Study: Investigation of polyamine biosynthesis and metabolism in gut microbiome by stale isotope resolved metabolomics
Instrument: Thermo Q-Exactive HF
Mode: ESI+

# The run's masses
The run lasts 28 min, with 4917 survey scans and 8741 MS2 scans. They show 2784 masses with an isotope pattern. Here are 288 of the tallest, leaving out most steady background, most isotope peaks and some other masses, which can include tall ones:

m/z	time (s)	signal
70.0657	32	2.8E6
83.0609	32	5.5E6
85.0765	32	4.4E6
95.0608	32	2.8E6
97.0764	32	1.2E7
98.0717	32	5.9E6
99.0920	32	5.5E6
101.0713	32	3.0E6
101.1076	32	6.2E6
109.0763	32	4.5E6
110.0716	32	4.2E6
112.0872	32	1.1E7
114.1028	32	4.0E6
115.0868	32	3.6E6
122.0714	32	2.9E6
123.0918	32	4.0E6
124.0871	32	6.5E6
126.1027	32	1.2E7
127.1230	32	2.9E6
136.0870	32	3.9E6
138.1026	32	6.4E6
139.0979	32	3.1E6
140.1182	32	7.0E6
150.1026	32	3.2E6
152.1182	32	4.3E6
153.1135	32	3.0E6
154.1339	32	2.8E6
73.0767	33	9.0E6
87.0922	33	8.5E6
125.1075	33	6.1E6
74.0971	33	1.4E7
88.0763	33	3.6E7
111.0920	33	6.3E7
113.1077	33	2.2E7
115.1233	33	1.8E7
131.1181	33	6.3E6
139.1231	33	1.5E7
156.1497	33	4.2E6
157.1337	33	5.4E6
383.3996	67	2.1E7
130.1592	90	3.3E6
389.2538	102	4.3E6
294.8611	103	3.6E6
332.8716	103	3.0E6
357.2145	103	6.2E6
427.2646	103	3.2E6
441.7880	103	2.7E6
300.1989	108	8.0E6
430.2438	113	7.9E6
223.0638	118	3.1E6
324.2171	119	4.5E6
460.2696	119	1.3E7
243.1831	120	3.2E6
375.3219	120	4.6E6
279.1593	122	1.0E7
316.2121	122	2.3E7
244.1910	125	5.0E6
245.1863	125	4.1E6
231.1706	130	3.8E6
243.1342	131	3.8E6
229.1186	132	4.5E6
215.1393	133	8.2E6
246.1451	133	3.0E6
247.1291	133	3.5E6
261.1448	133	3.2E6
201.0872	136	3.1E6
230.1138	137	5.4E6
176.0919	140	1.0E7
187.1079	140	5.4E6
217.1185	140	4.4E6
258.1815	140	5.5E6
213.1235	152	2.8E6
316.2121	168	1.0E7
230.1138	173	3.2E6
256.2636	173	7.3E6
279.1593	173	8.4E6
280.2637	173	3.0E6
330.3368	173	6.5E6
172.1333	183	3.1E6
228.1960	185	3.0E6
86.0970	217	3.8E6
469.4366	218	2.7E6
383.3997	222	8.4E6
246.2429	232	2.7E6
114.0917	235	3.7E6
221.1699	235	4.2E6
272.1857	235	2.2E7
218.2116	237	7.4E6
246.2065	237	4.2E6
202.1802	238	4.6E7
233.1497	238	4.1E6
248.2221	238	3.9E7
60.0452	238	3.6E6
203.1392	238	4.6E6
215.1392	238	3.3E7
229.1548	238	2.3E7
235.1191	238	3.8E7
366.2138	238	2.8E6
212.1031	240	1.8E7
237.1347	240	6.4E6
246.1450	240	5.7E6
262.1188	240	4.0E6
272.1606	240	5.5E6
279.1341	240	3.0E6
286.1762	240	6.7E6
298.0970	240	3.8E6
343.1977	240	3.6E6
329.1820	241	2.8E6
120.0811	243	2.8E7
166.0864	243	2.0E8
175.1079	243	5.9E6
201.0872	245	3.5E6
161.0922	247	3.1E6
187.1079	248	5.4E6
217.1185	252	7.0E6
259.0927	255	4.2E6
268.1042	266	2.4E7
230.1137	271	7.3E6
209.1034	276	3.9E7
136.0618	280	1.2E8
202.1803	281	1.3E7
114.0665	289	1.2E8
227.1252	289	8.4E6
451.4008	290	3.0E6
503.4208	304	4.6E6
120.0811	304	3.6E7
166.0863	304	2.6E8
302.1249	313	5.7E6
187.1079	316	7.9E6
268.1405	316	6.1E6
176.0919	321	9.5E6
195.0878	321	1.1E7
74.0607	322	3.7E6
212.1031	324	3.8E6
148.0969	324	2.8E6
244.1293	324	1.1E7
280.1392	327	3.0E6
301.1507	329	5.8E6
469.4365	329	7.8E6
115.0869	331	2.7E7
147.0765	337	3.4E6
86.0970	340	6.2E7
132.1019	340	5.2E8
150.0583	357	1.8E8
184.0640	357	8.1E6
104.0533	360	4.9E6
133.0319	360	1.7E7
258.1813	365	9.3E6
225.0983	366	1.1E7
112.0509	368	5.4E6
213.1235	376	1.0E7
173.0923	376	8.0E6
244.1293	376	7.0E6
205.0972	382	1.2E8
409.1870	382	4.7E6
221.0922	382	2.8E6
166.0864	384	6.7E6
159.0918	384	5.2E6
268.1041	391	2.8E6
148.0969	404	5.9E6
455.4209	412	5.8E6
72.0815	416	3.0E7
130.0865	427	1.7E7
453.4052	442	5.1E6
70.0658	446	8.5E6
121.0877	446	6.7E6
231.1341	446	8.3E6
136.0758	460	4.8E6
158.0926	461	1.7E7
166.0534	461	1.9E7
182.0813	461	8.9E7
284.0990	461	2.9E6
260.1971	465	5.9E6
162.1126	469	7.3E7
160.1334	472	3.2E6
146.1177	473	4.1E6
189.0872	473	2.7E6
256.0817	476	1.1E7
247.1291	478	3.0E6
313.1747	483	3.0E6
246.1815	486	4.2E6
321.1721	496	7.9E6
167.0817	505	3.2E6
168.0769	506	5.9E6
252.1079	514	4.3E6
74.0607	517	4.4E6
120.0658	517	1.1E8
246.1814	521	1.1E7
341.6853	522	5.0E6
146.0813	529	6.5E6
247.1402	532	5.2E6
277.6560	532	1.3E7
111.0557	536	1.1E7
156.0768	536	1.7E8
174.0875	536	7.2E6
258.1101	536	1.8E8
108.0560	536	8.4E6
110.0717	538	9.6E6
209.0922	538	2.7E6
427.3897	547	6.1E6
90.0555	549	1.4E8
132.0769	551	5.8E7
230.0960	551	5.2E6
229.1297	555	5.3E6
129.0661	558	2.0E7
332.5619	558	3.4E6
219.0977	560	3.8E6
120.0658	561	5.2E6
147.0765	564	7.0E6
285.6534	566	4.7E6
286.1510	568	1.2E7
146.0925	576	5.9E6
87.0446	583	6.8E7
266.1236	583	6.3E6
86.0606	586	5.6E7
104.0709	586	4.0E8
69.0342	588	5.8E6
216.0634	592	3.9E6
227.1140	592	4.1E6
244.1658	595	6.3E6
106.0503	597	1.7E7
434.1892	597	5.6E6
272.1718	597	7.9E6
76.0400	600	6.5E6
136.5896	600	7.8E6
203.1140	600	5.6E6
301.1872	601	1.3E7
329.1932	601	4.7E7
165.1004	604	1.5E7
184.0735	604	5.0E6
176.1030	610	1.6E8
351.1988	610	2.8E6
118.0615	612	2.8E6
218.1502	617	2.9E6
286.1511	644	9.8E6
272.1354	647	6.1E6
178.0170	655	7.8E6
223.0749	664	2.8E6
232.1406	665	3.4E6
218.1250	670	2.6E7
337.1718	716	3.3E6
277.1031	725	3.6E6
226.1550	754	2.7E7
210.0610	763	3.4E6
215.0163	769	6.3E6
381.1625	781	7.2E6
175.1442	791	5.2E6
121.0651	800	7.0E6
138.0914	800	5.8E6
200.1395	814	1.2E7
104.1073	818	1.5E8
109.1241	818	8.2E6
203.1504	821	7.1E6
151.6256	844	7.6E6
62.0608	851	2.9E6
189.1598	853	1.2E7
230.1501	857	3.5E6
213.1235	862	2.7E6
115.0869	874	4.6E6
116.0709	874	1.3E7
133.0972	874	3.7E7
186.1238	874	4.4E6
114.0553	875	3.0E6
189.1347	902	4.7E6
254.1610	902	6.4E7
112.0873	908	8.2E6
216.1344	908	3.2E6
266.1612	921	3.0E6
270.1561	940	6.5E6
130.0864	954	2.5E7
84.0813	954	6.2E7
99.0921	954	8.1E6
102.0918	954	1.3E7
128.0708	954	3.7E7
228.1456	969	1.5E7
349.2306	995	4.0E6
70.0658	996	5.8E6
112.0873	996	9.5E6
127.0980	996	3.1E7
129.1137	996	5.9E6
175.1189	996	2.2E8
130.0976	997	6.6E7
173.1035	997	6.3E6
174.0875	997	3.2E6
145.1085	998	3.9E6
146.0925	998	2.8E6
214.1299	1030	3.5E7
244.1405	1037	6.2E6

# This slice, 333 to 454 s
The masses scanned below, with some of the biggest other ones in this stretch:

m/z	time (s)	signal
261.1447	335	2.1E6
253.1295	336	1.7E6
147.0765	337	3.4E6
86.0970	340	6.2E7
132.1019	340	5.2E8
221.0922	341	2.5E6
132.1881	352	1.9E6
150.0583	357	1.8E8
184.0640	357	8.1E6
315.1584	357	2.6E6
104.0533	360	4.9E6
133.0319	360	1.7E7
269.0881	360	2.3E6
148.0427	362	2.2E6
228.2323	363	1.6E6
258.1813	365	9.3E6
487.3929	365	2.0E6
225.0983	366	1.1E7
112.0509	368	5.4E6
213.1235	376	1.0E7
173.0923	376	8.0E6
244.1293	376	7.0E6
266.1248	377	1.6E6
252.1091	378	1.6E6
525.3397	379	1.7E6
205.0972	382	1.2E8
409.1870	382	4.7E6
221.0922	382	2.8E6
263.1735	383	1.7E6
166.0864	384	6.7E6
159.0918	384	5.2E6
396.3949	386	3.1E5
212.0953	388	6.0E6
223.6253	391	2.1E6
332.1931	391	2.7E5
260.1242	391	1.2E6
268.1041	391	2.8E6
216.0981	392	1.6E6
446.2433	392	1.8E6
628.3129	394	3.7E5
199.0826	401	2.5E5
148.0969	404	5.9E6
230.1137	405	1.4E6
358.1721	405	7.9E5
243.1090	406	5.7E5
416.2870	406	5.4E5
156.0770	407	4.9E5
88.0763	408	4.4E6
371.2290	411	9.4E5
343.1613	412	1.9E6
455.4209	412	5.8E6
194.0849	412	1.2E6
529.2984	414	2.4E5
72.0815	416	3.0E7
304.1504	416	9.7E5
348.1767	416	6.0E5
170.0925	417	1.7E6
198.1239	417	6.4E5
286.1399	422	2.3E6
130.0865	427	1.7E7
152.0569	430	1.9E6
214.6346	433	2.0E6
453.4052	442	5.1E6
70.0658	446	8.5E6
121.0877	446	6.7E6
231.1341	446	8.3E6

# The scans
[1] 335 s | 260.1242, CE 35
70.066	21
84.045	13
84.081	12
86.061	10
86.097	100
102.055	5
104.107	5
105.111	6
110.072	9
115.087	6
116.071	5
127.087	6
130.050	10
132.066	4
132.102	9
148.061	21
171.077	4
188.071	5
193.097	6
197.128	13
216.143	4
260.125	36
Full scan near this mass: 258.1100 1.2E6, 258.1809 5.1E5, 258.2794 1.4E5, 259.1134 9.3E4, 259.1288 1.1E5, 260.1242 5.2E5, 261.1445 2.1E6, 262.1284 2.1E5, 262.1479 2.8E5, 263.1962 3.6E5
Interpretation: Composition C10H18N3O5+; not identified further.
Peak formulas, by exact mass:
  m/z 70.066 C4H8N+
  m/z 84.045 C4H6NO+
  m/z 84.081 C5H10N+
  m/z 86.061 C4H8NO+
  m/z 86.097 C5H12N+
  m/z 102.055 C4H8NO2+
  m/z 104.107 C5H14NO+
  m/z 110.072 C5H8N3+
  m/z 115.087 C5H11N2O+
  m/z 116.071 C5H10NO2+
  m/z 127.087 C6H11N2O+
  m/z 130.050 C5H8NO3+
  m/z 132.066 C5H10NO3+
  m/z 132.102 C6H14NO2+
  m/z 148.061 C5H10NO4+
  m/z 171.077 C7H11N2O3+ (C3H7NO2 lost)
  m/z 260.125 C10H18N3O5+ precursor

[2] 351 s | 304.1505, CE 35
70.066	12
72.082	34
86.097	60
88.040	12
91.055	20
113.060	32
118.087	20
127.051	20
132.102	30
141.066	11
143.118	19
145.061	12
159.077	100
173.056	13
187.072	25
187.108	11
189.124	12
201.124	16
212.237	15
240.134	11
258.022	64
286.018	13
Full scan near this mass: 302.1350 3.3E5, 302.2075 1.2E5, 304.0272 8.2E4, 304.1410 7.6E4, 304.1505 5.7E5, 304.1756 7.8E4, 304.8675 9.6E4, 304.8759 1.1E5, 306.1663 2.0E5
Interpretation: C12H22N3O6+; most likely C12H21N3O6 as [M+H]+. No structure assigned.
Peak formulas, by exact mass:
  m/z 70.066 C4H8N+
  m/z 72.082 C4H10N+
  m/z 86.097 C5H12N+
  m/z 88.040 C3H6NO2+
  m/z 91.055 C7H7+
  m/z 113.060 C6H9O2+
  m/z 118.087 C5H12NO2+
  m/z 127.051 C5H7N2O2+
  m/z 132.102 C6H14NO2+
  m/z 141.066 C6H9N2O2+
  m/z 143.118 C7H15N2O+
  m/z 145.061 C5H9N2O3+
  m/z 159.077 C6H11N2O3+
  m/z 173.056 C6H9N2O4+
  m/z 187.072 C7H11N2O4+
  m/z 187.108 C8H15N2O3+
  m/z 189.124 C8H17N2O3+
  m/z 201.124 C9H17N2O3+

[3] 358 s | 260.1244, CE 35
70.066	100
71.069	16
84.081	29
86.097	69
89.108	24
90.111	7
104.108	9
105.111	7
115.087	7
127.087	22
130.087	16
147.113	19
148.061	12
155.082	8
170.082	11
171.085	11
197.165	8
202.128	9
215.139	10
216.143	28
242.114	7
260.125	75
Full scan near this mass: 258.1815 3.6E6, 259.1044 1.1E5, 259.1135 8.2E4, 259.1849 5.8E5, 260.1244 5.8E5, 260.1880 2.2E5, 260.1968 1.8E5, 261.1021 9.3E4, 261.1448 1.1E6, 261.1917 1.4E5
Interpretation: Composition C10H18N3O5+; not identified further.
Peak formulas, by exact mass:
  m/z 70.066 C4H8N+
  m/z 84.081 C5H10N+
  m/z 86.097 C5H12N+
  m/z 89.108 C4H13N2+
  m/z 104.108 C5H14NO+
  m/z 115.087 C5H11N2O+
  m/z 127.087 C6H11N2O+
  m/z 130.087 C6H12NO2+
  m/z 147.113 C6H15N2O2+
  m/z 148.061 C5H10NO4+
  m/z 155.082 C7H11N2O2+
  m/z 170.082 C8H12NO3+ (C2H6N2O2 lost)
  m/z 242.114 C10H16N3O4+ (H2O lost)
  m/z 260.125 C10H18N3O5+ precursor

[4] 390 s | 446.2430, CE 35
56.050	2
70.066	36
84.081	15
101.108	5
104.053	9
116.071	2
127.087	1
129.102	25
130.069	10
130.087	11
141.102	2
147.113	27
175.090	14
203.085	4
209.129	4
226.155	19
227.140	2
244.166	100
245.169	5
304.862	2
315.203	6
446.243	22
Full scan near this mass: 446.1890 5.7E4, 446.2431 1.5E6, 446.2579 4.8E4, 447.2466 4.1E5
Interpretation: C19H36N5O5S+; most likely C19H35N5O5S as [M+H]+. No structure assigned. Class: Polypeptides.
Peak formulas, by exact mass:
  m/z 70.066 C4H8N+
  m/z 84.081 C5H10N+
  m/z 101.108 C5H13N2+
  m/z 104.053 C4H10NS+
  m/z 129.102 C6H13N2O+
  m/z 130.069 C6H12NS+
  m/z 130.087 C6H12NO2+
  m/z 147.113 C6H15N2O2+
  m/z 175.090 C7H15N2OS+
  m/z 226.155 C11H20N3O2+
  m/z 244.166 C11H22N3O3+
  m/z 315.203 C14H27N4O4+
  m/z 446.243 C19H36N5O5S+ precursor
Chance of each structure for C19H35N5O5S [M+H]+:
  CSCCC(N)C(=O)NC(C)C(=O)N1CCCC1C(=O)NC(CCCCN)C(=O)O (in silico), p=0.23
  none of these, p=0.77

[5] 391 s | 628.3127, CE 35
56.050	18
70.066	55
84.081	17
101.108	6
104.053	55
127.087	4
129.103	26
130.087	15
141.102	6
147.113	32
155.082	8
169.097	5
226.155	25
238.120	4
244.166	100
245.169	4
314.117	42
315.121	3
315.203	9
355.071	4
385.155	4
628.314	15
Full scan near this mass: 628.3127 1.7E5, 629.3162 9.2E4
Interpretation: C27H46N7O8S+; most likely C27H45N7O8S as [M+H]+. No structure assigned.
Peak formulas, by exact mass:
  m/z 56.050 C3H6N+
  m/z 70.066 C4H8N+
  m/z 84.081 C5H10N+
  m/z 101.108 C5H13N2+
  m/z 104.053 C4H10NS+
  m/z 127.087 C6H11N2O+
  m/z 129.103 C6H13N2O+
  m/z 130.087 C6H12NO2+
  m/z 141.102 C7H13N2O+
  m/z 147.113 C6H15N2O2+
  m/z 155.082 C7H11N2O2+
  m/z 169.097 C8H13N2O2+
  m/z 226.155 C11H20N3O2+
  m/z 238.120 C11H16N3O3+
  m/z 244.166 C11H22N3O3+
  m/z 385.155 C16H25N4O5S+
  m/z 628.314 C27H46N7O8S+ precursor
Chance of each structure for C27H45N7O8S [M+H]+:
  CSCCC(NC(=O)C(C)NC(=O)C1CCC(=O)N1)C(=O)NC(C)C(=O)N1CCCC1C(=O)NC(CCCCN)C(=O)O (in silico), p=0.14
  none of these, p=0.86

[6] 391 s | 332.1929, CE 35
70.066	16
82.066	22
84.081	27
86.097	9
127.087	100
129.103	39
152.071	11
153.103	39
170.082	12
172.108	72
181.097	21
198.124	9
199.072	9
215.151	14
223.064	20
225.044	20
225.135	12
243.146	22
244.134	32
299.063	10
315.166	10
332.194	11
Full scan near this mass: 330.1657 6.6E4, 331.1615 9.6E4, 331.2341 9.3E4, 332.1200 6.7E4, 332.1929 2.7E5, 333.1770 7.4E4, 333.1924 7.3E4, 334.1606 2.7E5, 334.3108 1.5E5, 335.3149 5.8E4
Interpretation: [M+H]+ of C13H25N5O5; probably Aladapcin, CC(NC(=O)C(C)NC(=O)C(N)CCCC(N)C(N)=O)C(=O)O or a near isomer.
Peak formulas, by exact mass:
  m/z 70.066 C4H8N+
  m/z 82.066 C5H8N+
  m/z 84.081 C5H10N+
  m/z 86.097 C5H12N+
  m/z 127.087 C6H11N2O+
  m/z 129.103 C6H13N2O+
  m/z 152.071 C8H10NO2+
  m/z 153.103 C8H13N2O+
  m/z 170.082 C8H12NO3+
  m/z 172.108 C7H14N3O2+
  m/z 181.097 C9H13N2O2+
  m/z 198.124 C9H16N3O2+
  m/z 199.072 C8H11N2O4+
  m/z 215.151 C9H19N4O2+
  m/z 225.135 C10H17N4O2+
  m/z 243.146 C10H19N4O3+ (C3H7NO2 lost)
  m/z 244.134 C13H16N4O+•
  m/z 332.194 C13H26N5O5+ precursor
Chance of each structure for C13H25N5O5 [M+H]+:
  Aladapcin, CC(NC(=O)C(C)NC(=O)C(N)CCCC(N)C(N)=O)C(=O)O, p=0.37
  none of these, p=0.63

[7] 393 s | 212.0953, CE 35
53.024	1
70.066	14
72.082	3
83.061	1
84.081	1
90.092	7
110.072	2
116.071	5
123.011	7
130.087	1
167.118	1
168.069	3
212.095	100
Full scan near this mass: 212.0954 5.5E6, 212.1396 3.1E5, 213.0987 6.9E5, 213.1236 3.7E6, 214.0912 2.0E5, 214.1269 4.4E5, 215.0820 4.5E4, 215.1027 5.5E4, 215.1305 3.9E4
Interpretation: Ion formula probably C7H18NO4S+.
Peak formulas, by exact mass:
  m/z 70.066 C4H8N+
  m/z 72.082 C4H10N+
  m/z 84.081 C5H10N+
  m/z 90.092 C4H12NO+
  m/z 116.071 C5H10NO2+
  m/z 123.011 C3H7O3S+ (C4H11NO lost)
  m/z 168.069 C5H14NO3S+ (C2H4O lost)
  m/z 212.095 C7H18NO4S+ precursor

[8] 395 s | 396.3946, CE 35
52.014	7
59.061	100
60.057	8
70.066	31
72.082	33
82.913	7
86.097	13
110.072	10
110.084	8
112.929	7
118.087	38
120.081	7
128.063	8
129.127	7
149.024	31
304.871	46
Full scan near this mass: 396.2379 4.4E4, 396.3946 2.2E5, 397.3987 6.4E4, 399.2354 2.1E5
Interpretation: By mass alone: 120.081 C8H10N+, 118.087 C5H12NO2+, 110.072 C5H8N3+, 86.097 C5H12N+, 70.066 C4H8N+. No formula scored well. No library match.

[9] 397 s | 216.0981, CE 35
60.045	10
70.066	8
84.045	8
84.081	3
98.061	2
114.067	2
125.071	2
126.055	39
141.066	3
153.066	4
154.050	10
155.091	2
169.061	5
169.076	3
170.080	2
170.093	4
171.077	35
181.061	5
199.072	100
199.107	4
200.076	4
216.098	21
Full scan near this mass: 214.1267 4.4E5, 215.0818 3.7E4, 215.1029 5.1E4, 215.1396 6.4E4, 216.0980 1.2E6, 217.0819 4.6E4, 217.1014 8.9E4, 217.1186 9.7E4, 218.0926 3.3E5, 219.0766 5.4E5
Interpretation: Composition C8H14N3O4+; not identified further.
Peak formulas, by exact mass:
  m/z 60.045 C2H6NO+
  m/z 70.066 C4H8N+
  m/z 84.045 C4H6NO+
  m/z 126.055 C6H8NO2+ (C2H6N2O2 lost)
  m/z 153.066 C7H9N2O2+ (CH5NO2 lost)
  m/z 154.050 C7H8NO3+ (CH6N2O lost)
  m/z 169.061 C7H9N2O3+ (CH5NO lost)
  m/z 170.093 C7H12N3O2+ (CH2O2 lost)
  m/z 171.077 C7H11N2O3+ (CH3NO lost)
  m/z 181.061 C8H9N2O3+ (H2O + NH3 lost)
  m/z 199.072 C8H11N2O4+ (NH3 lost)
  m/z 216.098 C8H14N3O4+ precursor

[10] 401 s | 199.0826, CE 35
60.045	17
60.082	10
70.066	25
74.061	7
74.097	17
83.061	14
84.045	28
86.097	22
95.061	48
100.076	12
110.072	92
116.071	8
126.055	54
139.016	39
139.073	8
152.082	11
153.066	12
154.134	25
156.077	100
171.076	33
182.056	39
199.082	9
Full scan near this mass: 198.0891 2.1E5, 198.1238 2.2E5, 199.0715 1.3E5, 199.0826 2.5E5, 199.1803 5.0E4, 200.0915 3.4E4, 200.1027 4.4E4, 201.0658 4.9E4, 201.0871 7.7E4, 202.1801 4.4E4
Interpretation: [M+H]+ of C7H10N4O3, probably 2-(carbamoylamino)-3-(1H-imidazol-5-yl)propanoic acid, NC(=O)NC(Cc1cnc[nH]1)C(=O)O.
Peak formulas, by exact mass:
  m/z 60.045 C2H6NO+
  m/z 70.066 C4H8N+
  m/z 74.061 C3H8NO+
  m/z 83.061 C4H7N2+
  m/z 84.045 C4H6NO+
  m/z 95.061 C5H7N2+
  m/z 100.076 C5H10NO+ (C2HN3O2 lost)
  m/z 110.072 C5H8N3+ histidine immonium
  m/z 116.071 C5H10NO2+ (C2HN3O lost)
  m/z 126.055 C6H8NO2+ (CH3N3O lost)
  m/z 156.077 C6H10N3O2+ (HNCO lost)
  m/z 182.056 C7H8N3O3+ (NH3 lost)
  m/z 199.082 C7H11N4O3+ precursor
Chance of each structure for C7H10N4O3 [M+H]+:
  2-(carbamoylamino)-3-(1H-imidazol-5-yl)propanoic acid, NC(=O)NC(Cc1cnc[nH]1)C(=O)O, p=0.72
  none of these, p=0.28

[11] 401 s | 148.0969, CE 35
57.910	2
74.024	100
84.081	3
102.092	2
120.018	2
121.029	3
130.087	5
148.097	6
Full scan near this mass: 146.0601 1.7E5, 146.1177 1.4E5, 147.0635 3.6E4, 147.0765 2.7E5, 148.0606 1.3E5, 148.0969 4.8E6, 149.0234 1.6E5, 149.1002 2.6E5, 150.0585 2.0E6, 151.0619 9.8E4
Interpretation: Composition C6H14NO3+; not identified further. Class: Carboxylic acids and derivatives.
Peak formulas, by exact mass:
  m/z 74.024 C2H4NO2+ (C4H10O lost)
  m/z 130.087 C6H12NO2+ (H2O lost)
  m/z 148.097 C6H14NO3+ precursor

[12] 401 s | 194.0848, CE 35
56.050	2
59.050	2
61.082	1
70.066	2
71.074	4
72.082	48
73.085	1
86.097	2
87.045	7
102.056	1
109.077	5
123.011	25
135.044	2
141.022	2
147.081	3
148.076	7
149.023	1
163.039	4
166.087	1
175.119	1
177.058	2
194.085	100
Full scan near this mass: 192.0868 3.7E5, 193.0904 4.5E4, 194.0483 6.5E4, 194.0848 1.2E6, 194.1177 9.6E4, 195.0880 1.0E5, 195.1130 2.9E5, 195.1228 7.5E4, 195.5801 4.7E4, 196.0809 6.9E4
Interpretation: Composition C7H16NO3S+; not identified further. This ion alone may not settle the call.
Peak formulas, by exact mass:
  m/z 56.050 C3H6N+
  m/z 59.050 C3H7O+
  m/z 70.066 C4H8N+
  m/z 72.082 C4H10N+
  m/z 87.045 C4H7O2+
  m/z 123.011 C3H7O3S+ (C4H9N lost)
  m/z 194.085 C7H16NO3S+ precursor

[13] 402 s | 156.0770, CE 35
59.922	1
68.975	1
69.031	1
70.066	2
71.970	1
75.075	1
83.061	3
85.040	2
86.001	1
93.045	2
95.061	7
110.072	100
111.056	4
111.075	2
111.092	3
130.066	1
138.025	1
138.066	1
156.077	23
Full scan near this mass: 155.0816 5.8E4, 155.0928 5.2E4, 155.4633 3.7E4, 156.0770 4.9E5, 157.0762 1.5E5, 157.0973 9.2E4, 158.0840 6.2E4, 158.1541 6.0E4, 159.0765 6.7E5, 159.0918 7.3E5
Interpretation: Composition C6H10N3O2+; not identified further. Possibly formed in the source.
Peak formulas, by exact mass:
  m/z 95.061 C5H7N2+ (CH3NO2 lost)
  m/z 110.072 C5H8N3+ (CH2O2 lost)
  m/z 111.056 C5H7N2O+ (CH3NO lost)
  m/z 156.077 C6H10N3O2+ precursor

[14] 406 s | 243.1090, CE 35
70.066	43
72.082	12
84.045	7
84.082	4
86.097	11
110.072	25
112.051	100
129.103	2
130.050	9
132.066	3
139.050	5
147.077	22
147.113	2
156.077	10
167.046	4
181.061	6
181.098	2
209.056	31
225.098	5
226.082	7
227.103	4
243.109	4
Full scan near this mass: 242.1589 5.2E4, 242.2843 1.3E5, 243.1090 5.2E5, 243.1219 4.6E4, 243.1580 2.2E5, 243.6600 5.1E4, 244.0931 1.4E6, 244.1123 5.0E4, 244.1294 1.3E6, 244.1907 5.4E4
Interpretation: Composition C9H15N4O4+; not identified further.
Peak formulas, by exact mass:
  m/z 70.066 C4H8N+
  m/z 72.082 C4H10N+
  m/z 84.045 C4H6NO+
  m/z 84.082 C5H10N+
  m/z 86.097 C5H12N+
  m/z 110.072 C5H8N3+
  m/z 112.051 C4H6N3O+
  m/z 130.050 C5H8NO3+
  m/z 139.050 C6H7N2O2+
  m/z 147.077 C5H11N2O3+ (C4H4N2O lost)
  m/z 156.077 C6H10N3O2+ (C3H5NO2 lost)
  m/z 181.061 C8H9N2O3+ (CH6N2O lost)
  m/z 225.098 C9H13N4O3+ (H2O lost)
  m/z 226.082 C9H12N3O4+ (NH3 lost)
  m/z 243.109 C9H15N4O4+ precursor

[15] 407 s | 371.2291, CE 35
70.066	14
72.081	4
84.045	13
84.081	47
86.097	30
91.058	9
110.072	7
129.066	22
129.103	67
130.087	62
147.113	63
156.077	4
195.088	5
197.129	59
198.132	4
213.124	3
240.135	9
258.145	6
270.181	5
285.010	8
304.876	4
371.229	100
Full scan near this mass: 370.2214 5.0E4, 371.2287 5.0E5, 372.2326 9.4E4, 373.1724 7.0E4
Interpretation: Composition C17H31N4O5+; not identified further. Class: Polypeptides.
Peak formulas, by exact mass:
  m/z 70.066 C4H8N+
  m/z 72.081 C4H10N+
  m/z 84.045 C4H6NO+
  m/z 84.081 C5H10N+
  m/z 86.097 C5H12N+
  m/z 110.072 C5H8N3+
  m/z 129.066 C5H9N2O2+
  m/z 129.103 C6H13N2O+
  m/z 130.087 C6H12NO2+
  m/z 147.113 C6H15N2O2+
  m/z 156.077 C6H10N3O2+
  m/z 195.088 C8H11N4O2+
  m/z 197.129 C10H17N2O2+
  m/z 213.124 C10H17N2O3+
  m/z 240.135 C11H18N3O3+
  m/z 270.181 C13H24N3O3+
  m/z 371.229 C17H31N4O5+ precursor
Chance of each structure:
  Pyroglutamylisoleucyllysine, CCC(C)C(NC(=O)C1CCC(=O)N1)C(=O)NC(CCCCN)C(=O)O as [M+H]+, p=0.22
  PyroGlu-Leu-Lys, CC(C)CC(NC(=O)C1CCC(=O)N1)C(=O)NC(CCCCN)C(=O)O as [M+H]+, p=0.07
  glutamylisoleucyllysine, CCC(C)C(NC(=O)C(N)CCC(=O)O)C(=O)NC(CCCCN)C(=O)O as [M+H-H2O]+, p=0.04
  glutamylleucyllysine, CC(C)CC(NC(=O)C(N)CCC(=O)O)C(=O)NC(CCCCN)C(=O)O as [M+H-H2O]+, p=0.04
  none of these, p=0.63

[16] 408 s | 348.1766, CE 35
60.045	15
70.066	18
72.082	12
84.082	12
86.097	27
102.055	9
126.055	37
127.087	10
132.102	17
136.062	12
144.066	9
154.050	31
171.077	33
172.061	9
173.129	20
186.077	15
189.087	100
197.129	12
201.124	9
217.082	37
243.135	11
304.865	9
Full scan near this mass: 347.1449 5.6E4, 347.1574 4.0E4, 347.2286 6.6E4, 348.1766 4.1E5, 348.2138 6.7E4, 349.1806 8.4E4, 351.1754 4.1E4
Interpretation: C14H26N3O7+; most likely C14H25N3O7 as [M+H]+. No structure assigned.
Peak formulas, by exact mass:
  m/z 60.045 C2H6NO+
  m/z 70.066 C4H8N+
  m/z 72.082 C4H10N+
  m/z 84.082 C5H10N+
  m/z 86.097 C5H12N+
  m/z 102.055 C4H8NO2+
  m/z 126.055 C6H8NO2+
  m/z 127.087 C6H11N2O+
  m/z 132.102 C6H14NO2+
  m/z 144.066 C6H10NO3+
  m/z 154.050 C7H8NO3+
  m/z 171.077 C7H11N2O3+
  m/z 172.061 C7H10NO4+
  m/z 173.129 C8H17N2O2+
  m/z 186.077 C8H12NO4+
  m/z 189.087 C7H13N2O4+
  m/z 197.129 C10H17N2O2+
  m/z 201.124 C9H17N2O3+
  m/z 217.082 C8H13N2O5+
  m/z 243.135 C11H19N2O4+
Chance of each structure for C14H25N3O7 [M+H]+:
  Ser-Glu-Leu, CC(C)CC(NC(=O)C(CCC(=O)O)NC(=O)C(N)CO)C(=O)O, p=0.24
  Ser-Glu-Ile, CCC(C)C(NC(=O)C(CCC(=O)O)NC(=O)C(N)CO)C(=O)O, p=0.07
  none of these, p=0.69

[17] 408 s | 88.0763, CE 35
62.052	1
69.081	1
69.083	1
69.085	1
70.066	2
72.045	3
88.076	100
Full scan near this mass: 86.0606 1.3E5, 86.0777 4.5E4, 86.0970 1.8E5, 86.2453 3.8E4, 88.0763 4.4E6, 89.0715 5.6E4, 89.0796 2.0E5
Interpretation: Precursor loses H2O to 70.066. By mass alone: 72.045 C3H6NO+, 70.066 C4H8N+. No formula scored well. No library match.

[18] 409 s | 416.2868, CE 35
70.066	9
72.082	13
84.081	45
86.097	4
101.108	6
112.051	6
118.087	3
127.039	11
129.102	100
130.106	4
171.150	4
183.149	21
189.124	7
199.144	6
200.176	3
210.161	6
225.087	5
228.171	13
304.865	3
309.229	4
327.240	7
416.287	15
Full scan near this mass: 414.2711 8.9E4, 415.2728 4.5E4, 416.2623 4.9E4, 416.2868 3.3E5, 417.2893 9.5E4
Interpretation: C19H38N5O5+; most likely C19H37N5O5 as [M+H]+. No structure assigned.
Peak formulas, by exact mass:
  m/z 70.066 C4H8N+
  m/z 72.082 C4H10N+
  m/z 84.081 C5H10N+
  m/z 101.108 C5H13N2+
  m/z 112.051 C4H6N3O+
  m/z 127.039 C6H7O3+
  m/z 129.102 C6H13N2O+
  m/z 183.149 C10H19N2O+
  m/z 189.124 C8H17N2O3+
  m/z 199.144 C10H19N2O2+
  m/z 210.161 C11H20N3O+
  m/z 225.087 C10H13N2O4+
  m/z 228.171 C11H22N3O2+
  m/z 309.229 C16H29N4O2+
  m/z 327.240 C16H31N4O3+ (C3H7NO2 lost)
  m/z 416.287 C19H38N5O5+ precursor
Chance of each structure for C19H37N5O5 [M+H]+:
  CC(NC(=O)C(NC(=O)C(NC(=O)C(N)CCCCN)C(C)C)C(C)C)C(=O)O (in silico), p=0.19
  none of these, p=0.81

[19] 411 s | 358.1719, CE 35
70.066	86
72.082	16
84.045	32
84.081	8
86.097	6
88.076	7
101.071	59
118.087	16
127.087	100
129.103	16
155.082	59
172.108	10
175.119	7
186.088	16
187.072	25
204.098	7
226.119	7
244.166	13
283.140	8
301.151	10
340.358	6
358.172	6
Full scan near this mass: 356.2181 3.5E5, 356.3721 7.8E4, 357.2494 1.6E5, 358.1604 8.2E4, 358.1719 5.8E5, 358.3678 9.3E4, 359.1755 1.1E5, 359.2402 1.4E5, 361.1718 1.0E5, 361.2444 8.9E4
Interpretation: C14H24N5O6+; most likely C14H23N5O6 as [M+H]+. No structure assigned.
Peak formulas, by exact mass:
  m/z 70.066 C4H8N+
  m/z 72.082 C4H10N+
  m/z 84.045 C4H6NO+
  m/z 84.081 C5H10N+
  m/z 86.097 C5H12N+
  m/z 88.076 C4H10NO+
  m/z 101.071 C4H9N2O+
  m/z 118.087 C5H12NO2+
  m/z 127.087 C6H11N2O+
  m/z 129.103 C6H13N2O+
  m/z 155.082 C7H11N2O2+
  m/z 172.108 C7H14N3O2+
  m/z 175.119 C6H15N4O2+
  m/z 186.088 C7H12N3O3+
  m/z 187.072 C7H11N2O4+
  m/z 204.098 C7H14N3O4+
  m/z 226.119 C10H16N3O3+
  m/z 244.166 C11H22N3O3+
  m/z 301.151 C12H21N4O5+ (C2H3NO lost)
  m/z 358.172 C14H24N5O6+ precursor
Chance of each structure for C14H23N5O6 [M+H]+:
  NCC(=O)N1CCCC1C(=O)NC(CCC(N)=O)C(=O)NCC(=O)O (in silico), p=0.18
  none of these, p=0.82

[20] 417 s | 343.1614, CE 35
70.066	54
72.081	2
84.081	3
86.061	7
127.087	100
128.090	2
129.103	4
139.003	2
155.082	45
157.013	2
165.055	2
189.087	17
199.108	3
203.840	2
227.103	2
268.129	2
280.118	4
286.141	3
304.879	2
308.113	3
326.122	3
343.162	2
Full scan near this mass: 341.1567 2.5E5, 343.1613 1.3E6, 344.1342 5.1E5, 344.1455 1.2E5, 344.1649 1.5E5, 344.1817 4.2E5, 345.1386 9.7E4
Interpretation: C14H23N4O6+; most likely C14H22N4O6 as [M+H]+. No structure assigned.
Peak formulas, by exact mass:
  m/z 70.066 C4H8N+
  m/z 86.061 C4H8NO+
  m/z 127.087 C6H11N2O+
  m/z 129.103 C6H13N2O+
  m/z 155.082 C7H11N2O2+
  m/z 189.087 C7H13N2O4+
  m/z 343.162 C14H23N4O6+ precursor
Chance of each structure for C14H22N4O6 [M+H]+:
  NCC(=O)N1CCCC1C(=O)N1CC(O)CC1C(=O)NCC(=O)O (in silico), p=0.20
  none of these, p=0.80

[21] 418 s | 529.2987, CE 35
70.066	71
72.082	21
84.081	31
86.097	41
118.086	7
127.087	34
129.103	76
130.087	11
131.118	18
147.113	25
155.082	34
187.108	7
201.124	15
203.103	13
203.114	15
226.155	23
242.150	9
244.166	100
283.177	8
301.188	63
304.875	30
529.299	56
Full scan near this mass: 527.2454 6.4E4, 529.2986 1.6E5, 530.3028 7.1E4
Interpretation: C23H41N6O8+; most likely C23H40N6O8 as [M+H]+. No structure assigned.
Peak formulas, by exact mass:
  m/z 70.066 C4H8N+
  m/z 72.082 C4H10N+
  m/z 84.081 C5H10N+
  m/z 86.097 C5H12N+
  m/z 118.086 C5H12NO2+
  m/z 127.087 C6H11N2O+
  m/z 129.103 C6H13N2O+
  m/z 130.087 C6H12NO2+
  m/z 131.118 C6H15N2O+
  m/z 147.113 C6H15N2O2+
  m/z 155.082 C7H11N2O2+
  m/z 187.108 C8H15N2O3+
  m/z 201.124 C9H17N2O3+
  m/z 203.103 C8H15N2O4+
  m/z 203.114 C7H15N4O3+
  m/z 226.155 C11H20N3O2+
  m/z 242.150 C11H20N3O3+
  m/z 244.166 C11H22N3O3+
  m/z 283.177 C13H23N4O3+
  m/z 301.188 C13H25N4O4+
  m/z 529.299 C23H41N6O8+ precursor

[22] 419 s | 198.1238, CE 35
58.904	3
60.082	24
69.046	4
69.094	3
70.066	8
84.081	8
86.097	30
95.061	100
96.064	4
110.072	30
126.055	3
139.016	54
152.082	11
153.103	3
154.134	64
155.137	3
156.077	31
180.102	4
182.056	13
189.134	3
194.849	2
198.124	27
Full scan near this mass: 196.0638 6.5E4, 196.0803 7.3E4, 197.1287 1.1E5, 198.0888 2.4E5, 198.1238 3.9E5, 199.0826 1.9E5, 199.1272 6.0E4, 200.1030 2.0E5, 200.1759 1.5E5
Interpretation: Composition C9H16N3O2+; not identified further.
Peak formulas, by exact mass:
  m/z 60.082 C3H10N+
  m/z 69.046 C3H5N2+
  m/z 70.066 C4H8N+
  m/z 84.081 C5H10N+
  m/z 86.097 C5H12N+
  m/z 95.061 C5H7N2+
  m/z 110.072 C5H8N3+ (C4H8O2 lost)
  m/z 152.082 C7H10N3O+ (C2H6O lost)
  m/z 154.134 C8H16N3+ (CO2 lost)
  m/z 156.077 C6H10N3O2+ (C3H6 lost)
  m/z 198.124 C9H16N3O2+ precursor

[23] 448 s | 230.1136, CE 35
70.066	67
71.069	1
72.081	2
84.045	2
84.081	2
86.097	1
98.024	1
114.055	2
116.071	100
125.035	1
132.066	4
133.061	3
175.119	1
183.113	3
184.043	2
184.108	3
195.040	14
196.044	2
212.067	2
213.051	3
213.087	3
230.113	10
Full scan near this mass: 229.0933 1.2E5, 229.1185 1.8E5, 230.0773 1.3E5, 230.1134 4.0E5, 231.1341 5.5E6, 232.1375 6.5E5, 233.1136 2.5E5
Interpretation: C9H16N3O4+; most likely C9H15N3O4 as [M+H]+. No structure assigned.
Peak formulas, by exact mass:
  m/z 70.066 C4H8N+
  m/z 116.071 C5H10NO2+
  m/z 230.113 C9H16N3O4+ precursor
Chance of each structure for C9H15N3O4 [M+H]+:
  prolylasparagine, NC(=O)CC(NC(=O)C1CCCN1)C(=O)O, p=0.16
  none of these, p=0.84

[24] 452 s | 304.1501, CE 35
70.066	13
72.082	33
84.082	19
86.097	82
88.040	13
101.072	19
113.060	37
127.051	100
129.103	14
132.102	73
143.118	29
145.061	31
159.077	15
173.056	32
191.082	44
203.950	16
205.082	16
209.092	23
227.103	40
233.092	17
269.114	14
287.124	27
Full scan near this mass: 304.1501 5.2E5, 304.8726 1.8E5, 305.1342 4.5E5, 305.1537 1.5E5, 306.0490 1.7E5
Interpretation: Ion formula probably C12H22N3O6+.
Peak formulas, by exact mass:
  m/z 70.066 C4H8N+
  m/z 72.082 C4H10N+
  m/z 84.082 C5H10N+
  m/z 86.097 C5H12N+
  m/z 88.040 C3H6NO2+
  m/z 101.072 C4H9N2O+
  m/z 113.060 C6H9O2+
  m/z 127.051 C5H7N2O2+
  m/z 129.103 C6H13N2O+
  m/z 132.102 C6H14NO2+
  m/z 143.118 C7H15N2O+
  m/z 145.061 C5H9N2O3+
  m/z 159.077 C6H11N2O3+
  m/z 173.056 C6H9N2O4+
  m/z 191.082 C10H11N2O2+
  m/z 205.082 C7H13N2O5+ (C5H9NO lost)
  m/z 209.092 C10H13N2O3+
  m/z 227.103 C10H15N2O4+ (C2H7NO2 lost)
  m/z 233.092 C12H13N2O3+
  m/z 269.114 C12H17N2O5+ (H2O + NH3 lost)
  m/z 287.124 C12H19N2O6+ (NH3 lost)
Chance of each structure for C12H21N3O6 [M+H]+:
  Asp-Gly-Ile, CCC(C)C(NC(=O)CNC(=O)C(N)CC(=O)O)C(=O)O, p=0.12
  Gly-Asp-Ile, CCC(C)C(NC(=O)C(CC(=O)O)NC(=O)CN)C(=O)O, p=0.10
  Asp-Gly-Leu, CC(C)CC(NC(=O)CNC(=O)C(N)CC(=O)O)C(=O)O, p=0.08
  Gly-Asp-Leu, CC(C)CC(NC(=O)C(CC(=O)O)NC(=O)CN)C(=O)O, p=0.07
  none of these, p=0.63

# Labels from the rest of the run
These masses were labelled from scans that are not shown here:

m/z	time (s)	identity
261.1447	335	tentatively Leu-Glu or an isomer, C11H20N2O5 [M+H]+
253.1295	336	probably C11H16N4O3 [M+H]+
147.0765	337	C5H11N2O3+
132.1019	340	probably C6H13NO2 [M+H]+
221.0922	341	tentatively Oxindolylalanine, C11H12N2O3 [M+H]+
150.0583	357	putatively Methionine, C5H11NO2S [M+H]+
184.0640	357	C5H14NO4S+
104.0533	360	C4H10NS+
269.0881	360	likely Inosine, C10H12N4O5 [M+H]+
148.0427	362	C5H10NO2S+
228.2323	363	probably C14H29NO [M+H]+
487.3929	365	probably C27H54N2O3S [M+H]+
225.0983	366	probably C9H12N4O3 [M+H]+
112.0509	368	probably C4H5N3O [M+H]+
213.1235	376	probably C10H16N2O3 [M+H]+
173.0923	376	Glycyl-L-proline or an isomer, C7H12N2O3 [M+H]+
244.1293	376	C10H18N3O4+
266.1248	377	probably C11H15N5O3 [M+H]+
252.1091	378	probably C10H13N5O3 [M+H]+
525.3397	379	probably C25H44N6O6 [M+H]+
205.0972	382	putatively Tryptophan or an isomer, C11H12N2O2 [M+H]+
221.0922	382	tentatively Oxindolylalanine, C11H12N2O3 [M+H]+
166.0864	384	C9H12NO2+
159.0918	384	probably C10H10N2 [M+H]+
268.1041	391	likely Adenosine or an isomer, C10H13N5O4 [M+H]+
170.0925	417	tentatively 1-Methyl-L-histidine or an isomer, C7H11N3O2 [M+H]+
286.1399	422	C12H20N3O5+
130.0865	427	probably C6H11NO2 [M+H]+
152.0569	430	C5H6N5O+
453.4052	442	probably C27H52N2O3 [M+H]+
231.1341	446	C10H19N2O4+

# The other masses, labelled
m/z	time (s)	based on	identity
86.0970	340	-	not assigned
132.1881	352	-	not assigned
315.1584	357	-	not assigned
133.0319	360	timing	probably [M+H-NH3]+ of the molecule that gives 150.0583 (putatively Methionine)
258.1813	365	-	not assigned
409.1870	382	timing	probably [2M+H]+ of the molecule that gives 205.0972 (putatively Tryptophan or an isomer)
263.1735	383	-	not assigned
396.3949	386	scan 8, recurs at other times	not assigned (perhaps background, or a peak's tail)
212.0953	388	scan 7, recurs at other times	tentatively C7H18NO4S+ (perhaps background, or a peak's tail)
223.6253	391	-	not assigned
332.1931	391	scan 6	likely Aladapcin or an isomer, C13H25N5O5 [M+H]+
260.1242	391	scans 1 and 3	C10H18N3O5+
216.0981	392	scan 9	C8H14N3O4+
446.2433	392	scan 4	probably C19H35N5O5S [M+H]+
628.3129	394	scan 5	probably C27H45N7O8S [M+H]+
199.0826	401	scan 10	likely 2-(carbamoylamino)-3-(1H-imidazol-5-yl)propanoic acid, C7H10N4O3 [M+H]+
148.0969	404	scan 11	C6H14NO3+
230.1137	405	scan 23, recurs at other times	probably C9H15N3O4 [M+H]+ (perhaps background, or a peak's tail)
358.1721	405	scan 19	probably C14H23N5O6 [M+H]+
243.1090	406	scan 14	C9H15N4O4+
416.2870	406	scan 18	probably C19H37N5O5 [M+H]+
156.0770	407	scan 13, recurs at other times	C6H10N3O2+ (perhaps background, or a peak's tail)
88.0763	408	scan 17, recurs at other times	not assigned (perhaps background, or a peak's tail)
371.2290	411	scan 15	C17H31N4O5+
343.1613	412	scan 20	probably C14H22N4O6 [M+H]+
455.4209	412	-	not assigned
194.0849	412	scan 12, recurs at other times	probably C7H16NO3S+ (perhaps background, or a peak's tail)
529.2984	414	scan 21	probably C23H40N6O8 [M+H]+
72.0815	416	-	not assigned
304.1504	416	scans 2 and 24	probably C12H21N3O6 [M+H]+
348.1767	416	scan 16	probably C14H25N3O7 [M+H]+
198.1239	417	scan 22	C9H16N3O2+
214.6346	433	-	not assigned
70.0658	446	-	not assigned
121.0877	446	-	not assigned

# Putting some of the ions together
- At 357 s, 2 masses probably come from one molecule, putatively Methionine (C5H11NO2S): 150.0583 [M+H]+ and 133.0319 [M+H-NH3]+.
- At 382 s, 2 masses probably come from one molecule, putatively Tryptophan or an isomer (C11H12N2O2): 205.0972 [M+H]+ and 409.1870 [2M+H]+.